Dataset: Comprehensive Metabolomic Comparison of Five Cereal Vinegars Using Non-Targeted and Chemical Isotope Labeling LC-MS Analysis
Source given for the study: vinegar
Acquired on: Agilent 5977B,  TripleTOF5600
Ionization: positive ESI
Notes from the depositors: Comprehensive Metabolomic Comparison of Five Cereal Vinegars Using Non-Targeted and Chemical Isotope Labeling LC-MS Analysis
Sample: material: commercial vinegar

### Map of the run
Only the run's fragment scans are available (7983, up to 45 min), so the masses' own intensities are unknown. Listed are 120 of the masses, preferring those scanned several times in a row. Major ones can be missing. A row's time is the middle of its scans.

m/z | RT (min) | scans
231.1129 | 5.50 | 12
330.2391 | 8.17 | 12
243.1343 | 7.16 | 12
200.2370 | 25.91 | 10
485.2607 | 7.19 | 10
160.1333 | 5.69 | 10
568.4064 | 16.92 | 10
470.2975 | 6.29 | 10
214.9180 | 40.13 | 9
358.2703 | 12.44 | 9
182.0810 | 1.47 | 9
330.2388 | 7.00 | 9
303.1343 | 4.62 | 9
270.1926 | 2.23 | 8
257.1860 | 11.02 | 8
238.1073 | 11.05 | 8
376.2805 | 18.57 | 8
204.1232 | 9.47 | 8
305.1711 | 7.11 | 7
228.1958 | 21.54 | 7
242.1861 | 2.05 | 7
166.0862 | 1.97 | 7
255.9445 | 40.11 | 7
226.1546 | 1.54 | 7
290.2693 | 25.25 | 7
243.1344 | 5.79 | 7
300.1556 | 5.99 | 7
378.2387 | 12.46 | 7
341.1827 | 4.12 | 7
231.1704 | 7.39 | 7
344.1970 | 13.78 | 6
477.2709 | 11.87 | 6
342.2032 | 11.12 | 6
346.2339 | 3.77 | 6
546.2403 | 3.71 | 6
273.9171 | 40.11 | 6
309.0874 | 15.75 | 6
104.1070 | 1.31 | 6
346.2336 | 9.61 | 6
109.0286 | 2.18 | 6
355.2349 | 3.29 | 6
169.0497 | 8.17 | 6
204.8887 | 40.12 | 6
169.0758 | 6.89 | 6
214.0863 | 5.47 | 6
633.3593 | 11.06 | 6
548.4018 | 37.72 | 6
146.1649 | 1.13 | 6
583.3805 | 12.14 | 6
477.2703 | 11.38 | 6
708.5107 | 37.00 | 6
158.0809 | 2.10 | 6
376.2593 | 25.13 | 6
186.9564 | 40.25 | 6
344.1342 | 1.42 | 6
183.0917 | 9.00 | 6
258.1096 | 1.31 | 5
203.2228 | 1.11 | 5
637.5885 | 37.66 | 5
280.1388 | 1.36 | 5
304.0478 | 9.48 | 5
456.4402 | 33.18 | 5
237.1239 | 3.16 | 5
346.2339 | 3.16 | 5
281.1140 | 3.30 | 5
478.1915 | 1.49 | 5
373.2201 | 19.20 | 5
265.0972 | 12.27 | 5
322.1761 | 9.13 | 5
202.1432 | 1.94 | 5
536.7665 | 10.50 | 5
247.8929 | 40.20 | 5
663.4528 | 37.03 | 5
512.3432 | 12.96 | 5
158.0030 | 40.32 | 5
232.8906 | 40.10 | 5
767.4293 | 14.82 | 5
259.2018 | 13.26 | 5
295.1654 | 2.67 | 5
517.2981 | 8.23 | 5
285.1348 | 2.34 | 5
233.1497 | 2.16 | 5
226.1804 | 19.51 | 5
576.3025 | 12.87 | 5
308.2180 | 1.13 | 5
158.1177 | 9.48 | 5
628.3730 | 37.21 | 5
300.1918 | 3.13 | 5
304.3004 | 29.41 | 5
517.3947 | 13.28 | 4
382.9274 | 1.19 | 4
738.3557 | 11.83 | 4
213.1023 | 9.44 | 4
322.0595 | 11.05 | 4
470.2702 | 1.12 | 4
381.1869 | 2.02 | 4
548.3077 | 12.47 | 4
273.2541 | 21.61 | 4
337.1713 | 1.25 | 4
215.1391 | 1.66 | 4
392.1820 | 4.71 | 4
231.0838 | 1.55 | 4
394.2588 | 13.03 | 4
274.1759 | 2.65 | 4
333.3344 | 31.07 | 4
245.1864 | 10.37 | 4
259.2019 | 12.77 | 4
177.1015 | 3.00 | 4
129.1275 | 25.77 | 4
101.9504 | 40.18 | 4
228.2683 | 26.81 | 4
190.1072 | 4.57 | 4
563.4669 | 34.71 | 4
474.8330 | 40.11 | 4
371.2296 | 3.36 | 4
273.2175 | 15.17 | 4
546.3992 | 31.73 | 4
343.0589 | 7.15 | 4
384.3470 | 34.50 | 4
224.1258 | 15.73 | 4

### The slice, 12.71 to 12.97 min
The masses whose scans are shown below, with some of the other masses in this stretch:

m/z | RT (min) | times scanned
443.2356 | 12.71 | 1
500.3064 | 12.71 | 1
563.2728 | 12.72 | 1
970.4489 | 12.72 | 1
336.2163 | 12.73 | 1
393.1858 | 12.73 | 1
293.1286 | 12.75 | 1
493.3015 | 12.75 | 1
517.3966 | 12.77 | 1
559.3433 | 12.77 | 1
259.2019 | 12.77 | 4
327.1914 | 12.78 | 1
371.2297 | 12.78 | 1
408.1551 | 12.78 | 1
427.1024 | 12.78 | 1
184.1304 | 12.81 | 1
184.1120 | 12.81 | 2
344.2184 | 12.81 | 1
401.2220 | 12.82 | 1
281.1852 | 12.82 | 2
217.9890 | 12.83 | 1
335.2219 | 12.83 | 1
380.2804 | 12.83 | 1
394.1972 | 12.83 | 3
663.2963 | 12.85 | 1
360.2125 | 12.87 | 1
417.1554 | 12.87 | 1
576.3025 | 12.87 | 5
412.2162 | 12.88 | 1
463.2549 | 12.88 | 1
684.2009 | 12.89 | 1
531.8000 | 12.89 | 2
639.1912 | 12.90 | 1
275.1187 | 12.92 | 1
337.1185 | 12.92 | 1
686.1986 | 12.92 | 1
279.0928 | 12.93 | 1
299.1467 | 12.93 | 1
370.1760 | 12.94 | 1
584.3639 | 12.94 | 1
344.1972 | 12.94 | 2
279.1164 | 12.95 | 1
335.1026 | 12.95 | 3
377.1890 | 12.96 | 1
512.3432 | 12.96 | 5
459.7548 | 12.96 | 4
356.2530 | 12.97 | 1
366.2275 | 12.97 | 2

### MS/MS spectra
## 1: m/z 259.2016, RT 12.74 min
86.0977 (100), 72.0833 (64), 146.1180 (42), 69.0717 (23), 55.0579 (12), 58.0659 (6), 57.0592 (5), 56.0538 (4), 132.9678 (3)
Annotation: C13H27N2O3+; most likely C13H26N2O3 as [M+H]+. No structure assigned. (p = 0.99). Likely class: Carboxylic acids and derivatives.
Chance of each structure for C13H26N2O3 [M+H]+:
  CCOC(=O)C(NC(=O)C(N)C(C)CC)C(C)C (in silico) (0.17)
  other (0.83)
Fragment ions:
  146.1180 C7H16NO2+
  86.0977 C5H12N+
  58.0659 C3H8N+

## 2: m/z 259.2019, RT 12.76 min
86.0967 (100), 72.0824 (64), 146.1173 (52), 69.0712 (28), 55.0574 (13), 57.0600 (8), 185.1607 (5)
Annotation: C13H27N2O3+; most likely C13H26N2O3 as [M+H]+. No structure assigned. (p = 0.99). Likely class: Carboxylic acids and derivatives.
Chance of each structure for C13H26N2O3 [M+H]+:
  CCOC(=O)C(NC(=O)C(N)C(C)CC)C(C)C (in silico) (0.17)
  other (0.83)
Fragment ions:
  146.1173 C7H16NO2+
  86.0967 C5H12N+
  69.0712 C5H9+

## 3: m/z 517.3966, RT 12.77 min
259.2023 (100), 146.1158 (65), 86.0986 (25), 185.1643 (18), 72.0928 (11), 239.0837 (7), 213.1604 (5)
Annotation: Appears at about the same time as scan 1, and together they fit one molecule, C13H26N2O3, as [M+H]+ there and [2M+H]+ here. So this ion is probably C26H53N4O6+.
Fragment ions:
  259.2023 C13H27N2O3+
  213.1604 C11H21N2O2+
  185.1643 C10H21N2O+

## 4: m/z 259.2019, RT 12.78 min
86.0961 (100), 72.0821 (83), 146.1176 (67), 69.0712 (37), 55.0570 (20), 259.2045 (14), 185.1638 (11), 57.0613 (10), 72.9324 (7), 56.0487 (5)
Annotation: C13H27N2O3+; most likely C13H26N2O3 as [M+H]+. No structure assigned. (p = 0.99). Likely class: Carboxylic acids and derivatives.
Chance of each structure for C13H26N2O3 [M+H]+:
  CCOC(=O)C(NC(=O)C(N)C(C)CC)C(C)C (in silico) (0.17)
  other (0.83)
Fragment ions:
  259.2045 C13H27N2O3+ (precursor)
  185.1638 C10H21N2O+
  146.1176 C7H16NO2+
  86.0961 C5H12N+
  72.0821 C4H10N+
  69.0712 C5H9+
  56.0487 C3H6N+

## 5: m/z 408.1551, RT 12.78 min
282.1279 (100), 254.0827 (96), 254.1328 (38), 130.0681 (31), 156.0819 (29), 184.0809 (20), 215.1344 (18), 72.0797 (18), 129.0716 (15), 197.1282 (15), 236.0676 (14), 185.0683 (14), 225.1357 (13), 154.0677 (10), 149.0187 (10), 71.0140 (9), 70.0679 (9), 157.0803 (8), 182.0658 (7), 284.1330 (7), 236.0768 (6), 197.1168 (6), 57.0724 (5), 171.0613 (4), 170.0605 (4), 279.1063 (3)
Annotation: By mass alone: 156.0819 C11H10N+, 72.0797 C4H10N+, 71.0140 C3H3O2+.

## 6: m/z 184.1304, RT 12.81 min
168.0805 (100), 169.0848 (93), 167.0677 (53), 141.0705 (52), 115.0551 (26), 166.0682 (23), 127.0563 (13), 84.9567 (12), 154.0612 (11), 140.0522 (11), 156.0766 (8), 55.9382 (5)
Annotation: Unknown.

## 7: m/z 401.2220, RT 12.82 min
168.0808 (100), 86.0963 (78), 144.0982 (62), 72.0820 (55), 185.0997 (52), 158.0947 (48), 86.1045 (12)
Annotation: By mass alone: 86.0963 C5H12N+, 72.0820 C4H10N+.

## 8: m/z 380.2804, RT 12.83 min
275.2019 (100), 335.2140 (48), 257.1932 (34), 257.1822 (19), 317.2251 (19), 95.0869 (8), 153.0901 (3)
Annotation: Tentative composition C22H38NO4+. Much of the strong signal is not assigned to this ion.

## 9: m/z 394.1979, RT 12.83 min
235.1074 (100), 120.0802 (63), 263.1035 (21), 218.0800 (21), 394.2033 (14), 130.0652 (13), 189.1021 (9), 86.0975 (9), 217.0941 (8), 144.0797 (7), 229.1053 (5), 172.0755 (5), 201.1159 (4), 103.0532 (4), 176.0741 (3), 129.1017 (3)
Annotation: C19H28N3O6+; most likely C19H27N3O6 as [M+H]+. No structure assigned. (p = 0.97). Likely class: Polypeptides.
Fragment ions:
  263.1035 C13H15N2O4+
  235.1074 C12H15N2O3+
  218.0800 C12H12NO3+
  189.1021 C11H13N2O+
  172.0755 C11H10NO+
  130.0652 C9H8N+
  120.0802 C8H10N+
  86.0975 C5H12N+

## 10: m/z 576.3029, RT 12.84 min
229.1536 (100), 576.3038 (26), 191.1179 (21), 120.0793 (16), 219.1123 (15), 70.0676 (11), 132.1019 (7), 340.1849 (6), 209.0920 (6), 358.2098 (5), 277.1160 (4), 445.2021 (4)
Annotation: C28H42N5O8+; most likely C28H41N5O8 as [M+H]+. No structure assigned. (p = 0.98). Likely class: Polypeptides.
Fragment ions:
  576.3038 C28H42N5O8+ (precursor)
  358.2098 C15H28N5O5+
  219.1123 C12H15N2O2+
  209.0920 C10H13N2O3+
  191.1179 C11H15N2O+
  132.1019 C6H14NO2+

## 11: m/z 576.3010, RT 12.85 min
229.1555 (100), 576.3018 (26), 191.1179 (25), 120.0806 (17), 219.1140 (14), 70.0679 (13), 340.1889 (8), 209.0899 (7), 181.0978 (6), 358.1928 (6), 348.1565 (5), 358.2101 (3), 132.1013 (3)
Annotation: C28H42N5O8+; most likely C28H41N5O8 as [M+H]+. No structure assigned. (p = 1.00). Likely class: Polypeptides.
Fragment ions:
  576.3018 C28H42N5O8+ (precursor)
  358.1928 C11H28N5O8+
  348.1565 C17H22N3O5+
  229.1555 C11H21N2O3+
  219.1140 C12H15N2O2+
  191.1179 C11H15N2O+
  181.0978 C9H13N2O2+
  120.0806 C8H10N+

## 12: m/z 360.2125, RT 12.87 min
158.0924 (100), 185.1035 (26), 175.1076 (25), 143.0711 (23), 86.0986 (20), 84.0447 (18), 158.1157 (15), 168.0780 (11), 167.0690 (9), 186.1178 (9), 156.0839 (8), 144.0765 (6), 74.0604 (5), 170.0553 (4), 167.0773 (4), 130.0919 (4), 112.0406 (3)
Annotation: Tentative composition C16H30N3O6+. This spectrum alone may not be enough to confirm it. (p = 0.72).
Chance of each structure for C16H29N3O6 [M+H]+:
  Glu-Ile-Val, CCC(C)C(NC(=O)C(N)CCC(=O)O)C(=O)NC(C(=O)O)C(C)C (0.08)
  Glu-Leu-Val, CC(C)CC(NC(=O)C(N)CCC(=O)O)C(=O)NC(C(=O)O)C(C)C (0.05)
  other (0.87)
Fragment ions:
  175.1076 C7H15N2O3+
  170.0553 C6H8N3O3+
  168.0780 C7H10N3O2+
  158.0924 C6H12N3O2+
  143.0711 C7H11O3+
  84.0447 C4H6NO+
  74.0604 C3H8NO+

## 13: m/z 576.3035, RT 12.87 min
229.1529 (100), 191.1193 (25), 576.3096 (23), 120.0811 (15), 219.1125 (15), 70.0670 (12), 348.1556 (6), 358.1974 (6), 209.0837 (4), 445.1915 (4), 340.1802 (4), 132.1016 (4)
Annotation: C28H42N5O8+; most likely C28H41N5O8 as [M+H]+. No structure assigned. (p = 0.99). Likely class: Polypeptides.
Fragment ions:
  576.3096 C28H42N5O8+ (precursor)
  358.1974 C16H28N3O6+
  348.1556 C17H22N3O5+
  219.1125 C12H15N2O2+
  191.1193 C11H15N2O+
  120.0811 C8H10N+

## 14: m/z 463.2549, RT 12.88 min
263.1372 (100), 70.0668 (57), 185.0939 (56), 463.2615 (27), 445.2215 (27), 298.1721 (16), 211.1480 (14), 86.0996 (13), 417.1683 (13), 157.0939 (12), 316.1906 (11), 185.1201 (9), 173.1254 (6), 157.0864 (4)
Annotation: C23H35N4O6+; most likely C23H34N4O6 as [M+H]+. No structure assigned. (p = 0.95). Likely class: Polypeptides.
Chance of each structure for C23H34N4O6 [M+H]+:
  CCC(C)C(N)C(=O)NC(CO)C(=O)N1CCCC1C(=O)NC(Cc1ccccc1)C(=O)O (in silico) (0.05)
  CC(C)CC(N)C(=O)NC(CO)C(=O)N1CCCC1C(=O)NC(Cc1ccccc1)C(=O)O (in silico) (0.05)
  other (0.90)
Fragment ions:
  463.2615 C23H35N4O6+ (precursor)
  445.2215 C23H31N3O6+•
  316.1906 C19H26NO3+
  211.1480 C16H19+
  185.0939 C11H11N3+•

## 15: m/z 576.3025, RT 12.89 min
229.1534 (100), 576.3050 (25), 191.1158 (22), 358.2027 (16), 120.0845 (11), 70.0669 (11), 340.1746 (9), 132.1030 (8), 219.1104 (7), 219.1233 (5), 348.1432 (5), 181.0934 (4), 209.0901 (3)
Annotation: C28H42N5O8+; most likely C28H41N5O8 as [M+H]+. No structure assigned. (p = 0.97). Likely class: Polypeptides.
Fragment ions:
  576.3050 C28H42N5O8+ (precursor)
  358.2027 C21H28NO4+
  132.1030 C6H14NO2+

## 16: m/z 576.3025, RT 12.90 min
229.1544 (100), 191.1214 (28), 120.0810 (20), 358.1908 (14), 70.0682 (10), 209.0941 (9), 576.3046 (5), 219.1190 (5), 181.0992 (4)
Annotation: C28H42N5O8+; most likely C28H41N5O8 as [M+H]+. No structure assigned. (p = 0.99). Likely class: Polypeptides.
Fragment ions:
  576.3046 C28H42N5O8+ (precursor)
  229.1544 C11H21N2O3+
  209.0941 C10H13N2O3+
  120.0810 C8H10N+

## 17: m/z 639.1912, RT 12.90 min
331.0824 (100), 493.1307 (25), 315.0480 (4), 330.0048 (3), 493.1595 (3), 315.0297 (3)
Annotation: [M+H]+ of C29H34O16; a weak lead is Tricin 7-rutinoside, COc1cc(-c2cc(=O)c3c(O)cc(OC4OC(COC5OC(C)C(O)C(O)C5O)C(O)C(O)C4O)cc3o2)cc(OC)c1O or something close to it. (p = 0.52).
Chance of each structure for C29H34O16 [M+H]+:
  Tricin 7-rutinoside, COc1cc(-c2cc(=O)c3c(O)cc(OC4OC(COC5OC(C)C(O)C(O)C5O)C(O)C(O)C4O)cc3o2)cc(OC)c1O (0.34)
  other (0.66)
Fragment ions:
  331.0824 C17H15O7+

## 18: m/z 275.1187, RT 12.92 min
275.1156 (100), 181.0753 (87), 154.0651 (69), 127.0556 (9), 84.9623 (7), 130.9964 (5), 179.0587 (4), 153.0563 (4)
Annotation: By mass alone: 127.0556 C10H7+. Tentative formulas, best first: C18H15N2O+ 0.39.

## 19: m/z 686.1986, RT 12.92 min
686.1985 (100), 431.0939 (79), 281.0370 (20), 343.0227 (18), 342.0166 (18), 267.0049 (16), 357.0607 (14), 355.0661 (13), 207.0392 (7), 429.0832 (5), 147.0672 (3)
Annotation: Tentative formulas, best first: C38H33NNaO10+ 0.19.

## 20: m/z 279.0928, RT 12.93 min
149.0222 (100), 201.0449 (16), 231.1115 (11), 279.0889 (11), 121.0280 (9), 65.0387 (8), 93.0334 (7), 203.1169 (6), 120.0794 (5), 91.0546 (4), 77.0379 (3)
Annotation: Composition C18H16OP+; not identified further. Much of the strong signal is not assigned to this ion.

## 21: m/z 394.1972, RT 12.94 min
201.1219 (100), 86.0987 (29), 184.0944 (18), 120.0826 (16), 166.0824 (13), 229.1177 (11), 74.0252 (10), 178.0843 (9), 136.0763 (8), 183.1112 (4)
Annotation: Composition C19H28N3O6+; not identified further. A better scan would help confirm this.

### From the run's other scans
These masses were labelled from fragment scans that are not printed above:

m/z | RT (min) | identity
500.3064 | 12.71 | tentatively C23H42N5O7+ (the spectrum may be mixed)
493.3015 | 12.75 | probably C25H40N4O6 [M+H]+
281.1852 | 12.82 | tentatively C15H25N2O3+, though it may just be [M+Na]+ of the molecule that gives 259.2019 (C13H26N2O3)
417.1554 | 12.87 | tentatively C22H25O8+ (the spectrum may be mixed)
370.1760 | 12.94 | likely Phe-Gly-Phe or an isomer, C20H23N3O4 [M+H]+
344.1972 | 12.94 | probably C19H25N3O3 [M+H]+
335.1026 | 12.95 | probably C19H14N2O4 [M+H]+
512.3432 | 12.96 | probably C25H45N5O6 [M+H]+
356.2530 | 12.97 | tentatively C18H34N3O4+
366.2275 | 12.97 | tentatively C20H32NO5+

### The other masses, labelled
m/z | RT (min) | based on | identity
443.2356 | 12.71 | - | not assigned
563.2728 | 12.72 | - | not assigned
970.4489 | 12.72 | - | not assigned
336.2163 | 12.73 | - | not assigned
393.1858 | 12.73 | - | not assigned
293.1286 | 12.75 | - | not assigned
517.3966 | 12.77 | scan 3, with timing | probably [2M+H]+ of the molecule that gives 259.2019 (C13H26N2O3)
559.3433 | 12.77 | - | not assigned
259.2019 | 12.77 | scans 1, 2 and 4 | probably C13H26N2O3 [M+H]+
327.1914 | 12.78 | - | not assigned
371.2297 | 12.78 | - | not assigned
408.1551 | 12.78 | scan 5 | not assigned
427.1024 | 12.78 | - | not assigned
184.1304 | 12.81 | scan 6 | not assigned
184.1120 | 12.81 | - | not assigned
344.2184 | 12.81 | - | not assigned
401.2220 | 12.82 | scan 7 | not assigned
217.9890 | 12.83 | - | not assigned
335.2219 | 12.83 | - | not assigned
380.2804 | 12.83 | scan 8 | tentatively C22H38NO4+ (the spectrum may be mixed)
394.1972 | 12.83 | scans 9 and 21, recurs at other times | probably C19H27N3O6 [M+H]+ (perhaps background, or a peak's tail)
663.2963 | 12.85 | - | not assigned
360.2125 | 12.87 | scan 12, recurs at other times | tentatively C16H30N3O6+ (perhaps background, or a peak's tail)
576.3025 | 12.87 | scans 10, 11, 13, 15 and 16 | probably C28H41N5O8 [M+H]+
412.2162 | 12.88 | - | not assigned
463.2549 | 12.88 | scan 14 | probably C23H34N4O6 [M+H]+
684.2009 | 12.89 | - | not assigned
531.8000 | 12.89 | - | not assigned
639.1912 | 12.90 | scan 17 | tentatively Tricin 7-rutinoside or an isomer, C29H34O16 [M+H]+
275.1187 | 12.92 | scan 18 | not assigned
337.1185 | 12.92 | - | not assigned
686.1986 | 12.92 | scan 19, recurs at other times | not assigned (perhaps background, or a peak's tail)
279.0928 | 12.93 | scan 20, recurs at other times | probably C18H16OP+ (the spectrum may be mixed) (perhaps background, or a peak's tail)
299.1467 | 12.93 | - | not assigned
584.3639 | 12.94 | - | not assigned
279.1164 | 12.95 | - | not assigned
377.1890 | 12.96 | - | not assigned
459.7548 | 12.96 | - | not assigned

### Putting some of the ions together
- At 12.77 min, 2 masses probably come from one molecule, C13H26N2O3: 259.2019 [M+H]+ and 517.3966 [2M+H]+.